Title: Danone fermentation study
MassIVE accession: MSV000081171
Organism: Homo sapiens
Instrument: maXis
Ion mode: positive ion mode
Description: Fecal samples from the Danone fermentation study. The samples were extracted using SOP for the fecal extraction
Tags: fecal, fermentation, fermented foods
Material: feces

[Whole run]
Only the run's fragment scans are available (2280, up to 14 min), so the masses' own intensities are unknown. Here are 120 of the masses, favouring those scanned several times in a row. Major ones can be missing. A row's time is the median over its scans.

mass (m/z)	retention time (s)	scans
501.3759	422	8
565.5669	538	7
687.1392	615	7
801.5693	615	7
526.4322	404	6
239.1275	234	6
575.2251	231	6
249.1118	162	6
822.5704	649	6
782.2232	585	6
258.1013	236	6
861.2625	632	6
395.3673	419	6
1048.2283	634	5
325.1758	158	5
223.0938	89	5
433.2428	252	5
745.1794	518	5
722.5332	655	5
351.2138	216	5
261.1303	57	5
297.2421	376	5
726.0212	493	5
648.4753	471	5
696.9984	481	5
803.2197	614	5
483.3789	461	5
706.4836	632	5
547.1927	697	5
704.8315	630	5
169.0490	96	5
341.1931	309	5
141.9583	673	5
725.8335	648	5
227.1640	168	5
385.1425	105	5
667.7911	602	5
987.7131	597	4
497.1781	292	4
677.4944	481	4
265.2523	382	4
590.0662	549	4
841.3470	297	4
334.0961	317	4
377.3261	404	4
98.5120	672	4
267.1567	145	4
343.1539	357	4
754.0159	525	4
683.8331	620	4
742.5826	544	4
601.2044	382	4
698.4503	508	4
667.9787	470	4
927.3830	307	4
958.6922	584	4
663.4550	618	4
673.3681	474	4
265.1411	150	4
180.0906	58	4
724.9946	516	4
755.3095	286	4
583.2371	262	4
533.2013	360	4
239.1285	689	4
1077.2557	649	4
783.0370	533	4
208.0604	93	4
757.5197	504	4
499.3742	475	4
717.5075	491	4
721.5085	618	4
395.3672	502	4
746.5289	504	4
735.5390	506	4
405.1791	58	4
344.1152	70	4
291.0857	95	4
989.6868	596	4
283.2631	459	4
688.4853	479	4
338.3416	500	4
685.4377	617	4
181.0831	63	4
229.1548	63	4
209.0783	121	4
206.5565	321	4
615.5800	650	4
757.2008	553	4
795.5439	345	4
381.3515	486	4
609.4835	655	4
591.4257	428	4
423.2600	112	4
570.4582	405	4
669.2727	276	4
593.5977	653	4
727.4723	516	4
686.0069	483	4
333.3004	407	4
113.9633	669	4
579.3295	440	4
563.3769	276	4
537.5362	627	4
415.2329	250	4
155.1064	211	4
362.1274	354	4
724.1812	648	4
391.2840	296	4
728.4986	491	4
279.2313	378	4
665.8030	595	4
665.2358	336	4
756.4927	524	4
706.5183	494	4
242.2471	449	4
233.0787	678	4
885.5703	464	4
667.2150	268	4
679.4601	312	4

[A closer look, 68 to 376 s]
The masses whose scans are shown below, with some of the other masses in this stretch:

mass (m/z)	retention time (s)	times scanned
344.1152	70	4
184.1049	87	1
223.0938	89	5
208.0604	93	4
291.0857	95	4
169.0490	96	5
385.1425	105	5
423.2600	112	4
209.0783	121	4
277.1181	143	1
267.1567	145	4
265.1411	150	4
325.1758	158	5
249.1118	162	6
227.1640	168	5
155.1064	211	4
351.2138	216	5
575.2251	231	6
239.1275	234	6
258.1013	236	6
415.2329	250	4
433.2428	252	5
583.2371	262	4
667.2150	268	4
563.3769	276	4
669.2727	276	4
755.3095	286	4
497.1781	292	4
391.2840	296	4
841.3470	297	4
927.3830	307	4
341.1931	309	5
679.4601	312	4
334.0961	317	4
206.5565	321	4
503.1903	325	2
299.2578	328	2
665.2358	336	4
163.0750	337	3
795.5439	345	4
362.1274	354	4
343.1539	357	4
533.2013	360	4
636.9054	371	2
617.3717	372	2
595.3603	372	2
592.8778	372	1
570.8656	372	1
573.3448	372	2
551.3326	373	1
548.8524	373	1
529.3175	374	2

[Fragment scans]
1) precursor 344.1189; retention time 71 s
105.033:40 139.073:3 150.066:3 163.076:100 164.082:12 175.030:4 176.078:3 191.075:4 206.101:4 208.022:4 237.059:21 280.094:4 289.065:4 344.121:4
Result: No formula scored well. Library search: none.

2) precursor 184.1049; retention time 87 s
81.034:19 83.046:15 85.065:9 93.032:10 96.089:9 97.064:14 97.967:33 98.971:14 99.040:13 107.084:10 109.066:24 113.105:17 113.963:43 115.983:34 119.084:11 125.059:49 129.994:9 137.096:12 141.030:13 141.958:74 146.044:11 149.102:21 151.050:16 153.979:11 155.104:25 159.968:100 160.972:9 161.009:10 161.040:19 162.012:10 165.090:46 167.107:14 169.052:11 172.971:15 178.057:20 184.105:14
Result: Composition C10H15O3+; not identified further. The selected precursor is its M+1 isotope peak.

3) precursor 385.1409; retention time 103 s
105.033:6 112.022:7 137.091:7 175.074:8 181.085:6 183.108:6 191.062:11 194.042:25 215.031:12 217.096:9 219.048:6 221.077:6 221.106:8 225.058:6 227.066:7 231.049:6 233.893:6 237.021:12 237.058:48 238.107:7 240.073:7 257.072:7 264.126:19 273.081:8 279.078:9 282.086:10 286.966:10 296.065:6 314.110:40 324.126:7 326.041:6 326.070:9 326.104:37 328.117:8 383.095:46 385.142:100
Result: Best ion formula, uncertain: C17H25N2O6S+. This scan alone may not settle the call. Estimated probability 0.62.
Fragment ions: 105.033 C7H5O+; 112.022 C5H6NS+; 181.085 C10H13O3+; 217.096 C12H13N2O2+; 219.048 C12H11O2S+; 221.077 C7H13N2O6+; 221.106 C15H13N2+; 225.058 C11H13O3S+; 227.066 C9H11N2O5+; 237.021 C11H9O4S+; 237.058 C12H13O3S+; 238.107 C12H16NO4+; 240.073 C10H12N2O5+•; 257.072 C11H15NO4S+•; 264.126 C11H22NO4S+; 273.081 C15H15NO2S+•; 279.078 C13H15N2O3S+; 324.126 C16H22NO4S+ (CH3NO2 lost); 326.070 C14H16NO6S+ (C3H9N lost); 326.104 C15H20NO5S+ (C2H5NO lost); 385.142 C17H25N2O6S+ (precursor)

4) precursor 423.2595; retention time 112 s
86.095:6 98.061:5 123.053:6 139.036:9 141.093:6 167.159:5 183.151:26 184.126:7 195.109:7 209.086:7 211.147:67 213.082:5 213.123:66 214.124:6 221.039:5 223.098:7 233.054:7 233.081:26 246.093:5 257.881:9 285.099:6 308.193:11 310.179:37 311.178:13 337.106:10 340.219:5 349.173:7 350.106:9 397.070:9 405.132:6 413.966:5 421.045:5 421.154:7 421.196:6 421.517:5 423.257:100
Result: Likely formula C21H34N4O5 ([M+H]+, ion C21H35N4O5+). Estimated probability 0.75.
Ranked candidates for C21H34N4O5 [M+H]+: CC(C)CC(N)C(=O)N1CCCC1C(=O)N1CCCC1C(=O)N1CCCC1C(=O)O (in silico), p=6%; CCC(C)C(N)C(=O)N1CCCC1C(=O)N1CCCC1C(=O)N1CCCC1C(=O)O (in silico), p=5%; none of these, p=89%
Fragment ions: 86.095 C5H12N+; 195.109 C5H15N4O4+; 209.086 C5H13N4O5+; 211.147 C16H19+; 213.123 C10H17N2O3+; 233.081 C13H13O4+; 310.179 C20H24NO2+; 349.173 C18H25N2O5+ (C3H10N2 lost); 423.257 C21H35N4O5+ (precursor)

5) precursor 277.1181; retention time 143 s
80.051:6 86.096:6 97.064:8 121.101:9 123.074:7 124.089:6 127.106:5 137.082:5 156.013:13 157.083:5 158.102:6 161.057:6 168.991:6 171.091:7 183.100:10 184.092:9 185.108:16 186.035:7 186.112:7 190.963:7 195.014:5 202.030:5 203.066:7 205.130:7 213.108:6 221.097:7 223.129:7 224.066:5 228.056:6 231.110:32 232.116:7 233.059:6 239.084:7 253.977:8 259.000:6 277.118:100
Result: Low-mass fragments fit 171.091 C11H11N2+, 121.101 C9H13+, 86.096 C5H12N+. Commonly read as 86.096 (leucine or isoleucine immonium), though other structures fit. No formula scored well. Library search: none.

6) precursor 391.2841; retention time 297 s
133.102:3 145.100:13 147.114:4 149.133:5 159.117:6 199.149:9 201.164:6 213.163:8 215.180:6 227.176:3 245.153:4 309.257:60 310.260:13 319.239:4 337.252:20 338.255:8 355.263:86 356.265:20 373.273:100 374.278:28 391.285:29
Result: [M+H]+ of 12-Ketolithocholic acid (C24H38O4); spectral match. CC(CCC(=O)O)C1CCC2C3CCC4CC(O)CCC4(C)C3CC(=O)C12C. Belongs to Steroids and steroid derivatives.
Fragment ions: 145.100 C11H13+; 199.149 C15H19+; 201.164 C15H21+; 213.163 C16H21+; 215.180 C16H23+; 245.153 C16H21O2+; 309.257 C23H33+; 337.252 C24H33O+ (3 H2O lost); 355.263 C24H35O2+ (2 H2O lost); 373.273 C24H37O3+ (H2O lost); 391.285 C24H39O4+ (precursor)

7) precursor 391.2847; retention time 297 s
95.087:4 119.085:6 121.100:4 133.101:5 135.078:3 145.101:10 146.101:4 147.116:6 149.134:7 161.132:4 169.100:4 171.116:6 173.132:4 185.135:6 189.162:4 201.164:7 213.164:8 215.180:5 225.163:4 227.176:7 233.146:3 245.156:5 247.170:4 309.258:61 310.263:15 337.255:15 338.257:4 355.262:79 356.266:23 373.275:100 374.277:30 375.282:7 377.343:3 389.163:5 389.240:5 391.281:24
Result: Tentative: 12-Ketolithocholic acid (C24H38O4, [M+H]+), CC(CCC(=O)O)C1CCC2C3CCC4CC(O)CCC4(C)C3CC(=O)C12C, or a close isomer.
Fragment ions: 145.101 C11H13+; 161.132 C12H17+; 201.164 C15H21+; 213.164 C16H21+; 215.180 C16H23+; 309.258 C23H33+; 355.262 C24H35O2+ (2 H2O lost); 373.275 C24H37O3+ (H2O lost); 391.281 C24H39O4+ (precursor)

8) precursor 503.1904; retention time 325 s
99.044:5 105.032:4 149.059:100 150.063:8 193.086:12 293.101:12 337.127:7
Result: Likely formula C26H30O10 ([M+H]+, ion C26H31O10+). Estimated probability 0.99. Likely class: Benzene and substituted derivatives.
Ranked candidates for C26H30O10 [M+H]+: O=C(CCC(=O)OCCOCCOC(=O)c1ccccc1)OCCOCCOC(=O)c1ccccc1 (in silico), p=22%; none of these, p=78%
Fragment ions: 99.044 C5H7O2+; 149.059 C9H9O2+; 193.086 C11H13O3+; 293.101 C15H17O6+; 337.127 C17H21O7+

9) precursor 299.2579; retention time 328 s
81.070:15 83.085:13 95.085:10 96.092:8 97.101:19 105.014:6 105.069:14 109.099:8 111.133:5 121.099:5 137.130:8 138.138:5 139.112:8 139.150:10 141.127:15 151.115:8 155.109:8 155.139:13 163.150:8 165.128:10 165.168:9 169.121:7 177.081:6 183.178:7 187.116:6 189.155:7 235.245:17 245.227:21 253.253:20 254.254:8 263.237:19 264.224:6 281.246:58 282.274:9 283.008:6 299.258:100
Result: Composition C18H35O3+; not identified further. Estimated probability 1.00.
Fragment ions: 81.070 C6H9+; 83.085 C6H11+; 95.085 C7H11+; 97.101 C7H13+; 105.069 C8H9+; 139.112 C9H15O+; 141.127 C9H17O+; 169.121 C10H17O2+; 245.227 C18H29+ (3 H2O lost); 253.253 C17H33O+ (CH2O2 lost); 263.237 C18H31O+ (2 H2O lost); 281.246 C18H33O2+ (H2O lost); 299.258 C18H35O3+ (precursor)

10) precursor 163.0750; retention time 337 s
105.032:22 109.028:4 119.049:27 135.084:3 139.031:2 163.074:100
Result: Likely formula C10H10O2 ([M+H]+, ion C10H11O2+). Estimated probability 0.92.
Ranked candidates for C10H10O2 [M+H]+: Allyl benzoate, C=CCOC(=O)c1ccccc1, p=26%; 1-(3a,7a-dihydro-1-benzofuran-5-yl)ethanone, CC(=O)C1=CC2C=COC2C=C1, p=4%; Spiro[bicyclo[4.2.0]octa-1,3,5-triene-7,2'-[1,3]dioxolane], c1ccc2c(c1)CC21OCCO1, p=4%; none of these, p=66%
Fragment ions: 109.028 C6H5O2+ (C4H6 lost); 119.049 C8H7O+ (C2H4O lost); 163.074 C10H11O2+ (precursor)

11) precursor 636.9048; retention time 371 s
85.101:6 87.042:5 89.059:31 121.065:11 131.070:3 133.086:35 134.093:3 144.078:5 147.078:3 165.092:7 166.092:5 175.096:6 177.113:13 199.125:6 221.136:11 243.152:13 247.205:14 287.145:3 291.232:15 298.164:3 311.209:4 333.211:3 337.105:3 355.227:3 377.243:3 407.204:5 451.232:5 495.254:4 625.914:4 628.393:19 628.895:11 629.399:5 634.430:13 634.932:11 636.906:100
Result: Low-mass fragments fit 121.065 C8H9O+, 89.059 C4H9O2+, 85.101 C6H13+. Commonly read as 89.059 (polyethylene glycol unit), though other structures fit. No formula scored well. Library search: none.

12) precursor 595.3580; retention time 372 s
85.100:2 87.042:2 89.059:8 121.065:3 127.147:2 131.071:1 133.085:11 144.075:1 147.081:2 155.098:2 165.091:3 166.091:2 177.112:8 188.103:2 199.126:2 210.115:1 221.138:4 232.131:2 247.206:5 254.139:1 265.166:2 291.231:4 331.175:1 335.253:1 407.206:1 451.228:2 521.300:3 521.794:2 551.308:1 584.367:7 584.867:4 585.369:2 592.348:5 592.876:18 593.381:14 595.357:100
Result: Low-mass fragments fit 131.071 C6H11O3+, 127.147 C9H19+, 121.065 C8H9O+, 89.059 C4H9O2+, 85.100 C6H13+. Commonly read as 89.059 (polyethylene glycol unit), though other structures fit. No formula scored well. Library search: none.

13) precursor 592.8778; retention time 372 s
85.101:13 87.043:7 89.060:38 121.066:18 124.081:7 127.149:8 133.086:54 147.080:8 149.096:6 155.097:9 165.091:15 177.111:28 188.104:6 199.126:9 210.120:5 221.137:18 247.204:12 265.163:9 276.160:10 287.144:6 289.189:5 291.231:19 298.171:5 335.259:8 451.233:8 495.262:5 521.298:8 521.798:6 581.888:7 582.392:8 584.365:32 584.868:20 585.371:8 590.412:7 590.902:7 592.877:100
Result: Low-mass fragments fit 149.096 C10H13O+, 133.086 C6H13O3+, 89.060 C4H9O2+, 87.043 C4H7O2+, 85.101 C6H13+. Commonly read as 133.086 (polyethylene glycol unit), 89.060 (polyethylene glycol unit), though other structures fit. No formula scored well. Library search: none.

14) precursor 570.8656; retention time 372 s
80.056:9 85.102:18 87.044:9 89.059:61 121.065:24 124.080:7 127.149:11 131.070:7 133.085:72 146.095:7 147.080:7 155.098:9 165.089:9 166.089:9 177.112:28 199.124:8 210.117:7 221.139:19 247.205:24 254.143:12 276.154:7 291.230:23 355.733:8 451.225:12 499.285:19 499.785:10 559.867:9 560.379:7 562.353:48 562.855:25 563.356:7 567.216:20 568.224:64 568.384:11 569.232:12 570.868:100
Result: Low-mass fragments fit 146.095 C10H12N+, 131.070 C6H11O3+, 127.149 C9H19+, 121.065 C8H9O+, 89.059 C4H9O2+, 87.044 C4H7O2+, 85.102 C6H13+. Commonly read as 89.059 (polyethylene glycol unit), though other structures fit. No formula scored well. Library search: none.

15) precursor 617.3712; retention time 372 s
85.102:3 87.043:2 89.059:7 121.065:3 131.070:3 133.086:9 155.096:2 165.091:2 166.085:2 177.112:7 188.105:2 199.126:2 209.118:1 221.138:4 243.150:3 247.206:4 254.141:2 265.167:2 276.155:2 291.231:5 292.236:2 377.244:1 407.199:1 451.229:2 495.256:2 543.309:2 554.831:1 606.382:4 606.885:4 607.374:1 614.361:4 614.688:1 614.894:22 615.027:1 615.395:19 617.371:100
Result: Low-mass fragments fit 165.091 C10H13O2+, 133.086 C6H13O3+, 131.070 C6H11O3+, 89.059 C4H9O2+, 87.043 C4H7O2+, 85.102 C6H13+. Commonly read as 133.086 (polyethylene glycol unit), 89.059 (polyethylene glycol unit), though other structures fit. No formula scored well. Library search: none.

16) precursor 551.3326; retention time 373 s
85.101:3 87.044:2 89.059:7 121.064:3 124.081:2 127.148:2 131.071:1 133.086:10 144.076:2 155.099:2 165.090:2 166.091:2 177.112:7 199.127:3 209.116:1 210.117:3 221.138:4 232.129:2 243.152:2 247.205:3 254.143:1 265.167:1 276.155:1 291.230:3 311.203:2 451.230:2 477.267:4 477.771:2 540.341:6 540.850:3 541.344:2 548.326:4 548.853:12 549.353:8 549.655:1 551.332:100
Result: Low-mass fragments fit 144.076 C5H10N3O2+, 133.086 C6H13O3+, 127.148 C9H19+, 89.059 C4H9O2+, 87.044 C4H7O2+, 85.101 C6H13+. Commonly read as 133.086 (polyethylene glycol unit), 89.059 (polyethylene glycol unit), though other structures fit. No formula scored well. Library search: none.

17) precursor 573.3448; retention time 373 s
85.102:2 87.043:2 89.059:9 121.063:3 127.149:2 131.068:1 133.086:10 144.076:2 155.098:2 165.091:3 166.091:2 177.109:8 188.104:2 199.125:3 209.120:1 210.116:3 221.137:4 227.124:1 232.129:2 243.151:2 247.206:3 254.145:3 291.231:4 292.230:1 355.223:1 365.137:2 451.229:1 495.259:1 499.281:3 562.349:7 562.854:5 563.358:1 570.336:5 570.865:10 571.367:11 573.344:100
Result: Low-mass fragments fit 144.076 C5H10N3O2+, 133.086 C6H13O3+, 89.059 C4H9O2+, 85.102 C6H13+. Commonly read as 133.086 (polyethylene glycol unit), 89.059 (polyethylene glycol unit), though other structures fit. No formula scored well. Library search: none.

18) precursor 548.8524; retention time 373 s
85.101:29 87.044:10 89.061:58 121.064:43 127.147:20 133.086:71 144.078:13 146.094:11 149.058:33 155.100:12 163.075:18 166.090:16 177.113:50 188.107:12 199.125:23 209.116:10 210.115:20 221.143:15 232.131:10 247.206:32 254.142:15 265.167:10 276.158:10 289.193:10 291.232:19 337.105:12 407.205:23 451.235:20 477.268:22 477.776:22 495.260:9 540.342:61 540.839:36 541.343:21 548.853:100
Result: Low-mass fragments fit 127.147 C9H19+, 87.044 C4H7O2+, 85.101 C6H13+. No formula scored well. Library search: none.

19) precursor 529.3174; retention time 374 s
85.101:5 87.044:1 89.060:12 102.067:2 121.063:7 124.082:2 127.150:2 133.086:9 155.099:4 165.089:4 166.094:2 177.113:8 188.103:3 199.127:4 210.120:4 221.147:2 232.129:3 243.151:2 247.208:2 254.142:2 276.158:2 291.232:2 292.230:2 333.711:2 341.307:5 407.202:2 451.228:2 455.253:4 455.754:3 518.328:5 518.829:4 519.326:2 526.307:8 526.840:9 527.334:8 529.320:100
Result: Low-mass fragments fit 133.086 C6H13O3+, 89.060 C4H9O2+, 87.044 C4H7O2+, 85.101 C6H13+. Commonly read as 133.086 (polyethylene glycol unit), 89.060 (polyethylene glycol unit), though other structures fit. No formula scored well. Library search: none.

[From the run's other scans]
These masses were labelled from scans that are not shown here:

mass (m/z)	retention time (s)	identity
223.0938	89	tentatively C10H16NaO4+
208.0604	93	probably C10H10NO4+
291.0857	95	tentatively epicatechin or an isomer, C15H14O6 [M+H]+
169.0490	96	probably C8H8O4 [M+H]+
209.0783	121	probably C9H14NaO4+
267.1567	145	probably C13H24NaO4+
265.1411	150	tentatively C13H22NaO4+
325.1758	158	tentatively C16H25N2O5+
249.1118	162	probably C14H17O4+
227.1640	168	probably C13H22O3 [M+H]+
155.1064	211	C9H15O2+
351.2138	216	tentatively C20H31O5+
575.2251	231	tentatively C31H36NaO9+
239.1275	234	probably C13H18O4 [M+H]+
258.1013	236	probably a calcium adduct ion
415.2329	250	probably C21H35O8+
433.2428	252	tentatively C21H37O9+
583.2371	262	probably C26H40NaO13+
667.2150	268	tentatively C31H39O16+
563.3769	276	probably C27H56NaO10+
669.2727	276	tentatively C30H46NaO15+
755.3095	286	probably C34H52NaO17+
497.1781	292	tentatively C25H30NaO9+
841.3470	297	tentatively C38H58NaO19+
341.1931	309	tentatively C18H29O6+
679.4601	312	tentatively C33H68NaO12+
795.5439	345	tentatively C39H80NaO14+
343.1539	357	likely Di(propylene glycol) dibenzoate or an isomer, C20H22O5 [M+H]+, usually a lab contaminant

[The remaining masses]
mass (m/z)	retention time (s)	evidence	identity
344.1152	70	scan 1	unknown
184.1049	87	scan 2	perhaps an isotope peak of C10H15O3+
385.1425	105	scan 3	tentatively C17H25N2O6S+
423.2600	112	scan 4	probably C21H34N4O5 [M+H]+
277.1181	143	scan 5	unknown
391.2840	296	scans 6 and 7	putatively 12-Ketolithocholic acid, C24H38O4 [M+H]+
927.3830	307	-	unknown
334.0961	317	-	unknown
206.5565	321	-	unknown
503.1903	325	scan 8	probably C26H30O10 [M+H]+
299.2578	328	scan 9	C18H35O3+
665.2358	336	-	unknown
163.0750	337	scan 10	probably C10H10O2 [M+H]+
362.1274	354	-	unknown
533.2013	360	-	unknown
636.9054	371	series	likely a PEG-type polymer or detergent, in a series with steps of C2H4O
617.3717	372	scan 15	unknown
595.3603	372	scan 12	unknown
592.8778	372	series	likely a PEG-type polymer or detergent, in a series with steps of C2H4O
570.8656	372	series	likely a PEG-type polymer or detergent, in a series with steps of C2H4O
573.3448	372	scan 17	unknown
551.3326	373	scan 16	unknown
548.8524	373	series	likely a PEG-type polymer or detergent, in a series with steps of C2H4O
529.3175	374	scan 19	unknown